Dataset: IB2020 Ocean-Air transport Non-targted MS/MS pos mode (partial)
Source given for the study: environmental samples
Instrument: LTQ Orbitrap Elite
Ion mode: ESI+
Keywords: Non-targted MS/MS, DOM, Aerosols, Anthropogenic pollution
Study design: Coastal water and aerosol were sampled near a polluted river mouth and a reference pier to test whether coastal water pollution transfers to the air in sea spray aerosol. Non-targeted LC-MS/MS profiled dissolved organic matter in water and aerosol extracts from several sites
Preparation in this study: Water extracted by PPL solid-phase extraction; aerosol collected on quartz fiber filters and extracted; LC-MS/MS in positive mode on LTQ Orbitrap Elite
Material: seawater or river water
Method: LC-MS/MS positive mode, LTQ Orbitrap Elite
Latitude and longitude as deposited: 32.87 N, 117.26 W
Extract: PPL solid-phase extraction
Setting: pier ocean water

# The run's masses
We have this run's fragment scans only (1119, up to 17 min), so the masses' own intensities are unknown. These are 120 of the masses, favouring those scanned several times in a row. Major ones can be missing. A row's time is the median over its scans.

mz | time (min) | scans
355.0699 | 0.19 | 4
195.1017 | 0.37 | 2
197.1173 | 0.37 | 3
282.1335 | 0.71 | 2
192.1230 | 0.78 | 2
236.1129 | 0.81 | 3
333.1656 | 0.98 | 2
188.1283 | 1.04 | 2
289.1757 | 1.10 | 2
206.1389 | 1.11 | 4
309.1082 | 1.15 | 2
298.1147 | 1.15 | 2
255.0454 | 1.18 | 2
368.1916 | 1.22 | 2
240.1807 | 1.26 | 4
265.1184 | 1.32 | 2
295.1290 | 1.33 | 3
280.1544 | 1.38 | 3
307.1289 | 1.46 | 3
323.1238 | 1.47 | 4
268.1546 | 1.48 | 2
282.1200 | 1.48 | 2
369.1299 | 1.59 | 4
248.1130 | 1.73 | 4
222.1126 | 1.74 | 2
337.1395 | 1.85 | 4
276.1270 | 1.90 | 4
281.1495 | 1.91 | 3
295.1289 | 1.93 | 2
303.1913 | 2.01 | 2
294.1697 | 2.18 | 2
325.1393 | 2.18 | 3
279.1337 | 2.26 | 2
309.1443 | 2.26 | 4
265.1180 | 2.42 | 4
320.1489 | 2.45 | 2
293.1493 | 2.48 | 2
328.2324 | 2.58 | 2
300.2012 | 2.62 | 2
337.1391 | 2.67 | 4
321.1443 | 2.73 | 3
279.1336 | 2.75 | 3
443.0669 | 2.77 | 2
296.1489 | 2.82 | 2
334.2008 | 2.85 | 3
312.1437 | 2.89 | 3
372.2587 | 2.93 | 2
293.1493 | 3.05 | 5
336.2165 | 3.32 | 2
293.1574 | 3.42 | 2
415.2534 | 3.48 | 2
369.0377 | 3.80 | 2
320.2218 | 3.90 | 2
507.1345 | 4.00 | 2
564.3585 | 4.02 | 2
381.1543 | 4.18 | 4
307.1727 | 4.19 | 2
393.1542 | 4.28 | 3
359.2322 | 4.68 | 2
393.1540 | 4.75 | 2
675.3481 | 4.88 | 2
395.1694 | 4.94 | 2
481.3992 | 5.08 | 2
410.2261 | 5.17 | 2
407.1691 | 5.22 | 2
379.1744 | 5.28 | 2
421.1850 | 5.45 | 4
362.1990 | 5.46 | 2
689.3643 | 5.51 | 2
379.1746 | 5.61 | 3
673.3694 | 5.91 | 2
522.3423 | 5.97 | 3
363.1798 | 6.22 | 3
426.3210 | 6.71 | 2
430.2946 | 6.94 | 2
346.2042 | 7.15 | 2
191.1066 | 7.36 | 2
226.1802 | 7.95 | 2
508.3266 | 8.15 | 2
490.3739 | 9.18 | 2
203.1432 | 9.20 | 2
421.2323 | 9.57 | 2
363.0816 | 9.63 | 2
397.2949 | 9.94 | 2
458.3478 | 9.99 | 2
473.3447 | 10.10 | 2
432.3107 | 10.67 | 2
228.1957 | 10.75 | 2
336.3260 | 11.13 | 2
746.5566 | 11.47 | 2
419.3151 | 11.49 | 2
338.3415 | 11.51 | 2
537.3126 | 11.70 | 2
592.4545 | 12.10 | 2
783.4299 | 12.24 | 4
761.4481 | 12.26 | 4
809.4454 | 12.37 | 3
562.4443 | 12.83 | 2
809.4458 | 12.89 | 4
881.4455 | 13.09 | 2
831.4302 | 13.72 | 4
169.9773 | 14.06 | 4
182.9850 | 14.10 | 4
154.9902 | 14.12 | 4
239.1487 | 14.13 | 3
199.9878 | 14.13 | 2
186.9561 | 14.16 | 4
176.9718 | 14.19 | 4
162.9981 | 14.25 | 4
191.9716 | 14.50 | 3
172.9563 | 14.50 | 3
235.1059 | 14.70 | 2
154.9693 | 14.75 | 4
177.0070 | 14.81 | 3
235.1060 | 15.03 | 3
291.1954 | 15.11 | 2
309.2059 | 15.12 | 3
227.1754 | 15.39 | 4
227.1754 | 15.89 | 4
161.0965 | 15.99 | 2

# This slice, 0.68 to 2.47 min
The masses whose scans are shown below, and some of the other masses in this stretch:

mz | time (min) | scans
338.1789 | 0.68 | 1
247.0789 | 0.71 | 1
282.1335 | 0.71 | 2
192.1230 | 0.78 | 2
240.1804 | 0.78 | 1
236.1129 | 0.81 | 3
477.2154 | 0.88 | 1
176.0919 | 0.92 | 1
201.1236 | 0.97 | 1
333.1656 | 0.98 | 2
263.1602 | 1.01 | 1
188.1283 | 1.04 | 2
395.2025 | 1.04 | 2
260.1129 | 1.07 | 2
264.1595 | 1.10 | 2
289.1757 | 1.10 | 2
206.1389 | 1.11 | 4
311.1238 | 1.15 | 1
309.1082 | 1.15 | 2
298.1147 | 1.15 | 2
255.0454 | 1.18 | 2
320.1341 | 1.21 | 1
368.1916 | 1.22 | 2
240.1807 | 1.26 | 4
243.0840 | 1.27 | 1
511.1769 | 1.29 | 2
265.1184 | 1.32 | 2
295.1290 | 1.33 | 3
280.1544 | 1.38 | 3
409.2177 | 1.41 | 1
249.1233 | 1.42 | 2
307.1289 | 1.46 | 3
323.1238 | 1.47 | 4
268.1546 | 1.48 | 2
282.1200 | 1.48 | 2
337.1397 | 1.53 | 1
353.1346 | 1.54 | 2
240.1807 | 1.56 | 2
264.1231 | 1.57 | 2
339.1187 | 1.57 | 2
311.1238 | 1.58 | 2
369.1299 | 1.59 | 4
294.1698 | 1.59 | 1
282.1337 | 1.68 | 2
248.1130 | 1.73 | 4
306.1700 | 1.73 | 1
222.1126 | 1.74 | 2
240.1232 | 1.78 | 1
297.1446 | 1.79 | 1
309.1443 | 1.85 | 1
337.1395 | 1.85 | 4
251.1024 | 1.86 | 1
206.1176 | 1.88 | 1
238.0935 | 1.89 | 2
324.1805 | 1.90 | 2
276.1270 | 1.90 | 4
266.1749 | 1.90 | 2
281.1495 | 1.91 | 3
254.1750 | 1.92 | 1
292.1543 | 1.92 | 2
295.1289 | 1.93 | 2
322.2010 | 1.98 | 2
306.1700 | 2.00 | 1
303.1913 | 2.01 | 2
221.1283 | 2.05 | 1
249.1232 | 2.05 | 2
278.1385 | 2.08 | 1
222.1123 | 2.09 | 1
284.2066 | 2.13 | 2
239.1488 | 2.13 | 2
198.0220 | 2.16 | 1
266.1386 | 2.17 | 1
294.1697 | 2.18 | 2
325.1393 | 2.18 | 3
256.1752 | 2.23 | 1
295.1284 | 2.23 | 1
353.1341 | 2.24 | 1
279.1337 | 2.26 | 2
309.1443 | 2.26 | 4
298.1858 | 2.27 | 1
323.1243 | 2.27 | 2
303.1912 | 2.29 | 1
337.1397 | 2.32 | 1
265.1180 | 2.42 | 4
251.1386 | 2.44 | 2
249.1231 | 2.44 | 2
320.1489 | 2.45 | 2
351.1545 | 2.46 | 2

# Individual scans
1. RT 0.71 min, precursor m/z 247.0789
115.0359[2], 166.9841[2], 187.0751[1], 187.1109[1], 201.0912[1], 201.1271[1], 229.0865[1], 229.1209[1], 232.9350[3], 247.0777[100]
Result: Neutral losses: C5H8O4 to 115.0359. No formula scored well. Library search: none.

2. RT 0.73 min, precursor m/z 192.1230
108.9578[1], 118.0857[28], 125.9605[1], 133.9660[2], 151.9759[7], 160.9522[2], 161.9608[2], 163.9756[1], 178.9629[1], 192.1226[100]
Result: Ion formula probably C8H18NO4+.
Peak assignments: 118.0857: C5H12NO2+ (C3H6O2 lost); 192.1226: C8H18NO4+ precursor

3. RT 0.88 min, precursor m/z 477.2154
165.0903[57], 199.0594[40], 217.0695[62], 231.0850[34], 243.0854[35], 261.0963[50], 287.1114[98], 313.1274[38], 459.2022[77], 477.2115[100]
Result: Neutral losses: H2O to 459.2022. Ranked ion formulas (unconfirmed): C22H37O9S+ 0.30. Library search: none.

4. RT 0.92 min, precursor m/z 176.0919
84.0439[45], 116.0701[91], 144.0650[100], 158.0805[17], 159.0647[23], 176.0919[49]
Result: Tentatively dimethyl 2-aminopentanedioate, COC(=O)CCC(N)C(=O)OC (C7H13NO4, [M+H]+).
Peak assignments: 84.0439: C4H6NO+ (C3H8O3 lost); 116.0701: C5H10NO2+ (C2H4O2 lost); 144.0650: C6H10NO3+ (CH4O lost); 158.0805: C7H12NO3+ (H2O lost); 159.0647: C7H11O4+ (NH3 lost); 176.0919: C7H14NO4+ precursor
Possible structures for C7H13NO4 [M+H]+ (probability): dimethyl 2-aminopentanedioate, COC(=O)CCC(N)C(=O)OC (0.69); not listed (0.31)

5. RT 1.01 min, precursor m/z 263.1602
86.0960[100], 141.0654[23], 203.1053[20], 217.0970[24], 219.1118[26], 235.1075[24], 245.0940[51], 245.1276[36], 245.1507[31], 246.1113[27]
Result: Ion formula probably C11H23N2O5+.

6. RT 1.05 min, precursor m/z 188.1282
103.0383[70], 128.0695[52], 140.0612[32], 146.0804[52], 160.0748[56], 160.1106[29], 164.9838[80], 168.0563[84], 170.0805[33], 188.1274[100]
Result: Ion formula probably C9H18NO3+.

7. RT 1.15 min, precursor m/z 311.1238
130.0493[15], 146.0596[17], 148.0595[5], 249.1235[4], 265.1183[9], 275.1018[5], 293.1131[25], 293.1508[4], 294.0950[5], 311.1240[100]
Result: Ion C14H19N2O6+, likely [M+H]+ of C14H18N2O6; structure open. Likely class: Carboxylic acids and derivatives.
Peak assignments: 130.0493: C5H8NO3+; 146.0596: C9H8NO+; 148.0595: C5H10NO4+; 275.1018: C14H15N2O4+ (2 H2O lost); 294.0950: C14H16NO6+ (NH3 lost); 311.1240: C14H19N2O6+ precursor

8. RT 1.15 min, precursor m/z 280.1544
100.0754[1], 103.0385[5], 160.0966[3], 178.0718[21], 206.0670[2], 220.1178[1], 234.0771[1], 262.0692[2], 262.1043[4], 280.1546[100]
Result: Ion formula probably C15H22NO4+. A better scan would help confirm this.

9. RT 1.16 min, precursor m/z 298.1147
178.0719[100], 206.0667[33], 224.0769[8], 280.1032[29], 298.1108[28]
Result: Composition C11H16N5O5+; not identified further.
Peak assignments: 178.0719: C7H8N5O+; 206.0667: C8H8N5O2+ (C3H8O3 lost); 224.0769: C8H10N5O3+ (C3H6O2 lost); 280.1032: C11H14N5O4+ (H2O lost); 298.1108: C11H16N5O5+ precursor

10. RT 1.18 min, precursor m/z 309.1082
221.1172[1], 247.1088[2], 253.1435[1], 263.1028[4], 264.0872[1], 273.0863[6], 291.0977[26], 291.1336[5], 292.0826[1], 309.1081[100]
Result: Composition C14H17N2O6+; not identified further. A better scan would help confirm this.

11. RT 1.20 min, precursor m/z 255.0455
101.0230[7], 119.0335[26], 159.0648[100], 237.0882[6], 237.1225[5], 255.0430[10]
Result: By mass alone: 159.0648 C7H11O4+, 119.0335 C4H7O4+, 101.0230 C4H5O3+. No formula scored well. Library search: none.

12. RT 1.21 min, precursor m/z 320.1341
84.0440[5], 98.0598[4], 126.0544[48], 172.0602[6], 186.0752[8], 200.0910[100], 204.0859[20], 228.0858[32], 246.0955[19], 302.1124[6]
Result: Composition C13H22NO8+; not identified further.
Peak assignments: 84.0440: C4H6NO+; 98.0598: C5H8NO+; 126.0544: C6H8NO2+; 172.0602: C7H10NO4+; 186.0752: C8H12NO4+; 200.0910: C9H14NO4+; 204.0859: C8H14NO5+; 228.0858: C10H14NO5+ (C3H8O3 lost); 246.0955: C10H16NO6+ (C3H6O2 lost)

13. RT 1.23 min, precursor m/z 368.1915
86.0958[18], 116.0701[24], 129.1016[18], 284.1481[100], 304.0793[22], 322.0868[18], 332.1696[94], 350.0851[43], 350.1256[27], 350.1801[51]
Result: Ion C15H30NO9+, likely [M+H]+ of C15H29NO9; structure open.
Peak assignments: 86.0958: C5H12N+; 116.0701: C5H10NO2+; 284.1481: C14H22NO5+; 332.1696: C15H26NO7+ (2 H2O lost); 350.1801: C15H28NO8+ (H2O lost)

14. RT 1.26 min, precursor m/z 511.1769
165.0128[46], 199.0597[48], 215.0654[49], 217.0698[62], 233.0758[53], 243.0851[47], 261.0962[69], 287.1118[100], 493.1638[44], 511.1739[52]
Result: Neutral losses: H2O to 493.1638. No formula scored well. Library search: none.

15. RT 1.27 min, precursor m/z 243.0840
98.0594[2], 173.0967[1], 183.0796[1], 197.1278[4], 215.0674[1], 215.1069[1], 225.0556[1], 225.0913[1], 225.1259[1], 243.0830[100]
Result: Ion formula probably C9H16NaO6+. Another ion of the same compound would help confirm this.

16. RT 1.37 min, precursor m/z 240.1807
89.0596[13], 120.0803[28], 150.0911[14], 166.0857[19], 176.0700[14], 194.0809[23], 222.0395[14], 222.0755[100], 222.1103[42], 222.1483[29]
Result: Composition C10H26NO5+; not identified further. A better scan would help confirm this.

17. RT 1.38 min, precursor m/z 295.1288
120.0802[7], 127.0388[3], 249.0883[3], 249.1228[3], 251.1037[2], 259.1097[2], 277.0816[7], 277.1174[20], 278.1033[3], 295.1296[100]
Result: Neutral losses: H2O to 277.1174, CH2O2 to 249.1228. By mass alone: 127.0388 C6H7O3+, 120.0802 C8H10N+. Commonly read as 120.0802 (phenylalanine immonium), though other structures fit. No formula scored well. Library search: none.

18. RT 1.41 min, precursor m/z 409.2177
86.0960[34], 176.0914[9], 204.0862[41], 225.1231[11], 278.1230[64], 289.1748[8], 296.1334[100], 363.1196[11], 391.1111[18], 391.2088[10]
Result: Ion C17H33N2O9+, likely [M+H]+ of C17H32N2O9; structure open.
Peak assignments: 86.0960: C5H12N+; 176.0914: C7H14NO4+; 204.0862: C8H14NO5+; 278.1230: C11H20NO7+; 289.1748: C13H25N2O5+; 296.1334: C11H22NO8+
Possible structures for C17H32N2O9 [M+H]+ (probability): CCC(C)C(N)C(=O)NC(CCC(=O)OCC(O)CO)C(=O)OCC(O)CO (in silico) (0.09); CC(C)CC(N)C(=O)NC(CCC(=O)OCC(O)CO)C(=O)OCC(O)CO (in silico) (0.06); not listed (0.85)

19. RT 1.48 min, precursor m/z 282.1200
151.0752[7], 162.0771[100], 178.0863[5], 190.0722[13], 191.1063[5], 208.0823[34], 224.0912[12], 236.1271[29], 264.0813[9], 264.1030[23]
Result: By mass alone: 162.0771 C7H8N5+, 151.0752 C9H11O2+. Ranked ion formulas (unconfirmed): C11H16N5O4+ 0.20. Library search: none.

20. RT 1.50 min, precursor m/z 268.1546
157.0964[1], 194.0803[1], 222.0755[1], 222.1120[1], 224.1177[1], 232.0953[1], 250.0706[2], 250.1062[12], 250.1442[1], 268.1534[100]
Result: Ion formula probably C14H22NO4+. Another ion of the same compound would help confirm this.

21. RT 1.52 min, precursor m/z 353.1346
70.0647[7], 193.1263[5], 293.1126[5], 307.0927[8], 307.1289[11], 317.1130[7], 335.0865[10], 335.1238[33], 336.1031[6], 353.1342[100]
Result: Ion formula probably C16H21N2O7+. A better scan would help confirm this.

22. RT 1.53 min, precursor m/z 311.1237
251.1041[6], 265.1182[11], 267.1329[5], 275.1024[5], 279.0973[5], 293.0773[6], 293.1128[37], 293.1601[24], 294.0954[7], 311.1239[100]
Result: Tentatively NC(=O)CCC(NC(Cc1ccc(O)cc1)C(=O)O)C(=O)O or a related isomer (C14H18N2O6, [M+H]+).
Peak assignments: 265.1182: C13H17N2O4+ (CH2O2 lost); 267.1329: C13H19N2O4+ (CO2 lost); 275.1024: C14H15N2O4+ (2 H2O lost); 279.0973: C13H15N2O5+ (CH4O lost); 293.1128: C14H17N2O5+ (H2O lost); 294.0954: C14H16NO6+ (NH3 lost); 311.1239: C14H19N2O6+ precursor
Possible structures for C14H18N2O6 [M+H]+ (probability): NC(=O)CCC(NC(Cc1ccc(O)cc1)C(=O)O)C(=O)O (0.36); Glutamyltyrosine, NC(CCC(=O)NC(Cc1ccc(O)cc1)C(=O)O)C(=O)O (0.03); not listed (0.61)

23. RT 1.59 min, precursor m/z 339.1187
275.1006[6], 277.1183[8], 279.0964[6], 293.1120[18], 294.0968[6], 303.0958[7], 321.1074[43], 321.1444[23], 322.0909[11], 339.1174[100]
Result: Ion C15H19N2O7+, likely [M+H]+ of C15H18N2O7; structure open.
Peak assignments: 275.1006: C14H15N2O4+ (CH2O2 + H2O lost); 279.0964: C13H15N2O5+ (C2H4O2 lost); 293.1120: C14H17N2O5+ (CH2O2 lost); 294.0968: C14H16NO6+ (CH3NO lost); 303.0958: C15H15N2O5+ (2 H2O lost); 321.1074: C15H17N2O6+ (H2O lost); 322.0909: C15H16NO7+ (NH3 lost); 339.1174: C15H19N2O7+ precursor

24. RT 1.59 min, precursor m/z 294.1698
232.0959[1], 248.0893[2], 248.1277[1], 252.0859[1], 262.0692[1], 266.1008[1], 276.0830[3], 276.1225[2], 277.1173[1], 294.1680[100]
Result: Likely metal adduct ion. A better scan would help confirm this.

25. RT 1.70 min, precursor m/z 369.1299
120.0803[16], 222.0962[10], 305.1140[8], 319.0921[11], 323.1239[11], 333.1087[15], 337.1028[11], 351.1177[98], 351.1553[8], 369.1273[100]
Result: Ion C16H21N2O8+, likely [M+H]+ of C16H20N2O8; structure open.
Peak assignments: 120.0803: C8H10N+; 222.0962: C8H16NO6+; 319.0921: C15H15N2O6+; 337.1028: C15H17N2O7+ (CH4O lost); 351.1177: C16H19N2O7+ (H2O lost); 369.1273: C16H21N2O8+ precursor

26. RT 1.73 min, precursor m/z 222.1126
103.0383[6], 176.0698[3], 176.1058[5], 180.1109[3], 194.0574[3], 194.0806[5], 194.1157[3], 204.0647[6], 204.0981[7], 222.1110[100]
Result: Composition C12H16NO3+; not identified further.
Peak assignments: 103.0383: C4H7O3+; 176.0698: C10H10NO2+ (C2H6O lost); 176.1058: C11H14NO+ (CH2O2 lost); 194.0806: C10H12NO3+ (C2H4 lost); 222.1110: C12H16NO3+ precursor
Possible structures for C12H15NO3 [M+H]+ (probability): 3-phenyl-2-(propanoylamino)propanoic acid, CCC(=O)NC(Cc1ccccc1)C(=O)O (0.18); not listed (0.82)

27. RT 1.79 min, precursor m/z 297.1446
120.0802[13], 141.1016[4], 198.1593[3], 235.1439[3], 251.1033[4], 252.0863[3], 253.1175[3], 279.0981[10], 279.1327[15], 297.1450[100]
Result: Ion formula probably C14H21N2O5+.
Peak assignments: 120.0802: C8H10N+; 141.1016: C7H13N2O+; 235.1439: C13H19N2O2+ (CH2O3 lost); 252.0863: C12H14NO5+ (C2H7N lost); 253.1175: C12H17N2O4+ (C2H4O lost); 279.1327: C14H19N2O4+ (H2O lost); 297.1450: C14H21N2O5+ precursor

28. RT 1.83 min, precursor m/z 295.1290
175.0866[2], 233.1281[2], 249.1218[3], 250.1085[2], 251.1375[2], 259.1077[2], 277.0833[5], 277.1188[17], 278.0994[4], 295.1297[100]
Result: Neutral losses: 2 H2O to 259.1077, CO2 to 251.1375, CH2O2 to 249.1218. No formula scored well. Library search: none.

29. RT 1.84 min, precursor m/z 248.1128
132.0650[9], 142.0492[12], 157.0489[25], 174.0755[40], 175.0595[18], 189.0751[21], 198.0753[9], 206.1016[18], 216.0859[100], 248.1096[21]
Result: Ion C10H18NO6+, likely [M+H]+ of C10H17NO6; structure open. Likely class: Carboxylic acids and derivatives.
Peak assignments: 132.0650: C5H10NO3+; 142.0492: C6H8NO3+; 157.0489: C7H9O4+ (C3H9NO2 lost); 174.0755: C7H12NO4+ (C3H6O2 lost); 175.0595: C7H11O5+ (C3H7NO lost); 189.0751: C8H13O5+ (C2H5NO lost); 198.0753: C9H12NO4+; 206.1016: C8H16NO5+ (C2H2O lost); 216.0859: C9H14NO5+ (CH4O lost); 248.1096: C10H18NO6+ precursor

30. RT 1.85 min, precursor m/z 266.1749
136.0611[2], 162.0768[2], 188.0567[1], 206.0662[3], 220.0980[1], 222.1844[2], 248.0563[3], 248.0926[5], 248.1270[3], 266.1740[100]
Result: Ion formula probably C15H24NO3+. A better scan would help confirm this.

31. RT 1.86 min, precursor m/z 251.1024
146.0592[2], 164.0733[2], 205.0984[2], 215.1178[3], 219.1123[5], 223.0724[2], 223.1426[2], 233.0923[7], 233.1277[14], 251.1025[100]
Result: Composition C12H15N2O4+; not identified further. A better scan would help confirm this.

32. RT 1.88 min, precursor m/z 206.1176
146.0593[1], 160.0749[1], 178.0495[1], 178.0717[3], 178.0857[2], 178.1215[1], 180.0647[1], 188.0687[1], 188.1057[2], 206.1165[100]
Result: Composition C12H16NO2+; not identified further.
Peak assignments: 146.0593: C9H8NO+ (C3H8O lost); 160.0749: C10H10NO+ (C2H6O lost); 178.0857: C10H12NO2+ (C2H4 lost); 178.1215: C11H16NO+ (CO lost); 188.1057: C12H14NO+ (H2O lost); 206.1165: C12H16NO2+ precursor

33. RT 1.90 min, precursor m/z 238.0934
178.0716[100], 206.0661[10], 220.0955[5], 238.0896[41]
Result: Ion formula probably C9H12N5O3+.
Peak assignments: 178.0716: C7H8N5O+ (C2H4O2 lost); 206.0661: C8H8N5O2+ (CH4O lost)
Possible structures for C9H11N5O3 [M+H]+ (probability): COC(=O)C(C)Nc1nc2nc[nH]c2c(=O)[nH]1 (in silico) (0.14); not listed (0.86)

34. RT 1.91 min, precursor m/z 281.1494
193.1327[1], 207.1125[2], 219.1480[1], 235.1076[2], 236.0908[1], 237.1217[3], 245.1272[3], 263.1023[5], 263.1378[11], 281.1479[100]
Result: Composition C14H21N2O4+; not identified further. A better scan would help confirm this.
Peak assignments: 193.1327: C11H17N2O+ (C3H4O3 lost); 207.1125: C11H15N2O2+ (C3H6O2 lost); 219.1480: C13H19N2O+ (CH2O3 lost); 235.1076: C12H15N2O3+ (C2H6O lost); 236.0908: C12H14NO4+ (C2H7N lost); 237.1217: C12H17N2O3+ (C2H4O lost); 245.1272: C14H17N2O2+ (2 H2O lost); 263.1378: C14H19N2O3+ (H2O lost); 281.1479: C14H21N2O4+ precursor

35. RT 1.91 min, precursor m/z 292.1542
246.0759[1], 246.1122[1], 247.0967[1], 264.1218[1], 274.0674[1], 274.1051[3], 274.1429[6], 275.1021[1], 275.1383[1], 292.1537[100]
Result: Ion formula probably C16H22NO4+.

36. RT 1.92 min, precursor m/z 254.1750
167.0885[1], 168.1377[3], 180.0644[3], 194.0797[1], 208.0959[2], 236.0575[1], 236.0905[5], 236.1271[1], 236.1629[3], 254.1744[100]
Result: Ion formula probably C14H24NO3+. This spectrum alone may not be enough to confirm it.

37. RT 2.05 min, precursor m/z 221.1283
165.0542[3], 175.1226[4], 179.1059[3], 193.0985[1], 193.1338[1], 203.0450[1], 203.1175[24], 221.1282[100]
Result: Ion C12H17N2O2+, likely [M+H]+ of C12H16N2O2; structure open.
Peak assignments: 175.1226: C11H15N2+ (CH2O2 lost); 179.1059: C11H15O2+ (CH2N2 lost); 203.1175: C12H15N2O+ (H2O lost); 221.1282: C12H17N2O2+ precursor
Possible structures for C12H16N2O2 [M+H]+ (probability): 4-(5,6,7,8-tetrahydro-1,8-naphthyridin-2-yl)butanoic acid, O=C(O)CCCc1ccc2c(n1)NCCC2 (0.16); not listed (0.84)

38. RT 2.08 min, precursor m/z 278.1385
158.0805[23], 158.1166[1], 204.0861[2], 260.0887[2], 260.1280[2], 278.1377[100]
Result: Ion formula probably C15H20NO4+.
Peak assignments: 158.0805: C7H12NO3+; 158.1166: C8H16NO2+; 260.1280: C15H18NO3+ (H2O lost); 278.1377: C15H20NO4+ precursor

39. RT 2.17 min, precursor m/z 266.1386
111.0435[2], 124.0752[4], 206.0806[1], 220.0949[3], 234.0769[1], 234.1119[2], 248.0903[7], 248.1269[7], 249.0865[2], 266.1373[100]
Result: Ion formula probably C14H20NO4+.
Peak assignments: 111.0435: C6H7O2+; 124.0752: C7H10NO+; 206.0806: C11H12NO3+ (C3H8O lost); 234.1119: C13H16NO3+ (CH4O lost); 248.1269: C14H18NO3+ (H2O lost); 266.1373: C14H20NO4+ precursor

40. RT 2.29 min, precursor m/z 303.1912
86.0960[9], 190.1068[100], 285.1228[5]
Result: Ion C14H27N2O5+, likely [M+H]+ of C14H26N2O5; structure open.
Peak assignments: 86.0960: C5H12N+; 190.1068: C8H16NO4+
Possible structures for C14H26N2O5 [M+H]+ (probability): CCC(C)C(N)C(=O)N1CCCC1C(=O)OCC(O)CO (in silico) (0.09); CC(C)CC(N)C(=O)N1CCCC1C(=O)OCC(O)CO (in silico) (0.09); not listed (0.82)

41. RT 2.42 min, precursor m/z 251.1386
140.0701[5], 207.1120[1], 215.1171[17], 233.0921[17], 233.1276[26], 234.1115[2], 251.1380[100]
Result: Composition C13H19N2O3+; not identified further.
Peak assignments: 140.0701: C7H10NO2+; 207.1120: C11H15N2O2+ (C2H4O lost); 215.1171: C13H15N2O+ (2 H2O lost); 233.1276: C13H17N2O2+ (H2O lost); 234.1115: C13H16NO3+ (NH3 lost); 251.1380: C13H19N2O3+ precursor

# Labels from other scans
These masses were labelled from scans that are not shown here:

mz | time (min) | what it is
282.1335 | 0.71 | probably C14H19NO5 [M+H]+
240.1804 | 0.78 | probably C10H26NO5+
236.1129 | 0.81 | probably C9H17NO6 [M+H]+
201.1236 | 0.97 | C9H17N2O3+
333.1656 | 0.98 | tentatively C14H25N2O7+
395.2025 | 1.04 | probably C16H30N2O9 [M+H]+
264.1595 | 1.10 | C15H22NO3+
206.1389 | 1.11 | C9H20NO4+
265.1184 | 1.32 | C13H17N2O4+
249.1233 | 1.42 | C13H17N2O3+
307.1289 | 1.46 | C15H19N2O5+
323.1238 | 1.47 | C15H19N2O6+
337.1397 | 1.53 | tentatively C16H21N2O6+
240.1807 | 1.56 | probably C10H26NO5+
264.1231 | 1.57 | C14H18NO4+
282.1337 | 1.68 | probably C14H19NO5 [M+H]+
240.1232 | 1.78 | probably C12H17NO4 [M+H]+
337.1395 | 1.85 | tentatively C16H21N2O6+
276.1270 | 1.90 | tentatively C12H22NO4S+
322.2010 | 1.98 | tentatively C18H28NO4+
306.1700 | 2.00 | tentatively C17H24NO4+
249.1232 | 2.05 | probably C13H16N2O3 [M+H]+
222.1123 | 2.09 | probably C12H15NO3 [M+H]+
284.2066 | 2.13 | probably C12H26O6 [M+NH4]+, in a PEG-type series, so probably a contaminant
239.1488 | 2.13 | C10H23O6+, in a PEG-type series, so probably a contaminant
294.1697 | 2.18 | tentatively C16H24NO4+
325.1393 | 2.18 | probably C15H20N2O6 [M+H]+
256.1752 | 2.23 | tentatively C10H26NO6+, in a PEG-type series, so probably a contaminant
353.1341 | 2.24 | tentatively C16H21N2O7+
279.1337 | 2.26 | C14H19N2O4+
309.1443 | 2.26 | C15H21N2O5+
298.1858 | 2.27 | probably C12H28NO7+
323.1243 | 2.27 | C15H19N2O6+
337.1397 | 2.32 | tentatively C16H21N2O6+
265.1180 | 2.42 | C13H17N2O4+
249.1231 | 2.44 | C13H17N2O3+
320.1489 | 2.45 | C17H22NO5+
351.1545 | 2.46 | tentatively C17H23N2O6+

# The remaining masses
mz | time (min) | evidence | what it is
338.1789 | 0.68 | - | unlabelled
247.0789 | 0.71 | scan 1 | unlabelled
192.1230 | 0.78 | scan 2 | tentatively C8H18NO4+
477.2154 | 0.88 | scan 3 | unlabelled
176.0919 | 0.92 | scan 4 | tentatively dimethyl 2-aminopentanedioate, C7H13NO4 [M+H]+
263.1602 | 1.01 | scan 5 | tentatively C11H23N2O5+
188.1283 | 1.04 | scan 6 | tentatively C9H18NO3+
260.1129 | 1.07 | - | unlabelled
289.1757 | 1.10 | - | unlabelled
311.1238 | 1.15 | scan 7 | probably C14H18N2O6 [M+H]+
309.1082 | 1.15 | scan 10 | probably C14H17N2O6+
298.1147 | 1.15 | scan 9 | C11H16N5O5+
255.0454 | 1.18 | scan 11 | unlabelled
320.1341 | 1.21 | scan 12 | C13H22NO8+
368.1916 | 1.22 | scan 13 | probably C15H29NO9 [M+H]+
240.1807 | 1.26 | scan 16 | probably C10H26NO5+
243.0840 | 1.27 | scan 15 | tentatively C9H16NaO6+
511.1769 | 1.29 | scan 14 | unlabelled
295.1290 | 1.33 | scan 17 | unlabelled
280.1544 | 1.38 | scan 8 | tentatively C15H22NO4+
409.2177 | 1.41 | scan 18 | probably C17H32N2O9 [M+H]+
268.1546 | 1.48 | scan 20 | tentatively C14H22NO4+
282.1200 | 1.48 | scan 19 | unlabelled
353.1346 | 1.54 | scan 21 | tentatively C16H21N2O7+
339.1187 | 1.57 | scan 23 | probably C15H18N2O7 [M+H]+
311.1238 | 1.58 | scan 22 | tentatively NC(=O)CCC(NC(Cc1ccc(O)cc1)C(=O)O)C(=O)O or an isomer, C14H18N2O6 [M+H]+
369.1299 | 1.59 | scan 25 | probably C16H20N2O8 [M+H]+
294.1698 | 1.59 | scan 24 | probably a metal adduct ion
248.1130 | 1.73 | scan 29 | probably C10H17NO6 [M+H]+
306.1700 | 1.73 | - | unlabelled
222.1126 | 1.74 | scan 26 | C12H16NO3+
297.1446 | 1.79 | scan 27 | tentatively C14H21N2O5+
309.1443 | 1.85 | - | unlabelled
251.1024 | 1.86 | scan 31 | probably C12H15N2O4+
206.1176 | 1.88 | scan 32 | C12H16NO2+
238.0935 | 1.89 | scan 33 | tentatively C9H12N5O3+
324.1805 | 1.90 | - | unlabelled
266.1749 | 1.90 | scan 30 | tentatively C15H24NO3+
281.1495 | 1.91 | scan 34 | probably C14H21N2O4+
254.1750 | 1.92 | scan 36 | tentatively C14H24NO3+
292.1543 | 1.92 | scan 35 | tentatively C16H22NO4+
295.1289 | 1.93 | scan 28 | unlabelled
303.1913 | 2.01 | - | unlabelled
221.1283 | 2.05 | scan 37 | probably C12H16N2O2 [M+H]+
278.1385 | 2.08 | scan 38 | tentatively C15H20NO4+
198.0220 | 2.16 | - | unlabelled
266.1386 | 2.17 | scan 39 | tentatively C14H20NO4+
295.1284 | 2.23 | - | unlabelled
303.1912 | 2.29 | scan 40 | probably C14H26N2O5 [M+H]+
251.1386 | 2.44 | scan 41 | C13H19N2O3+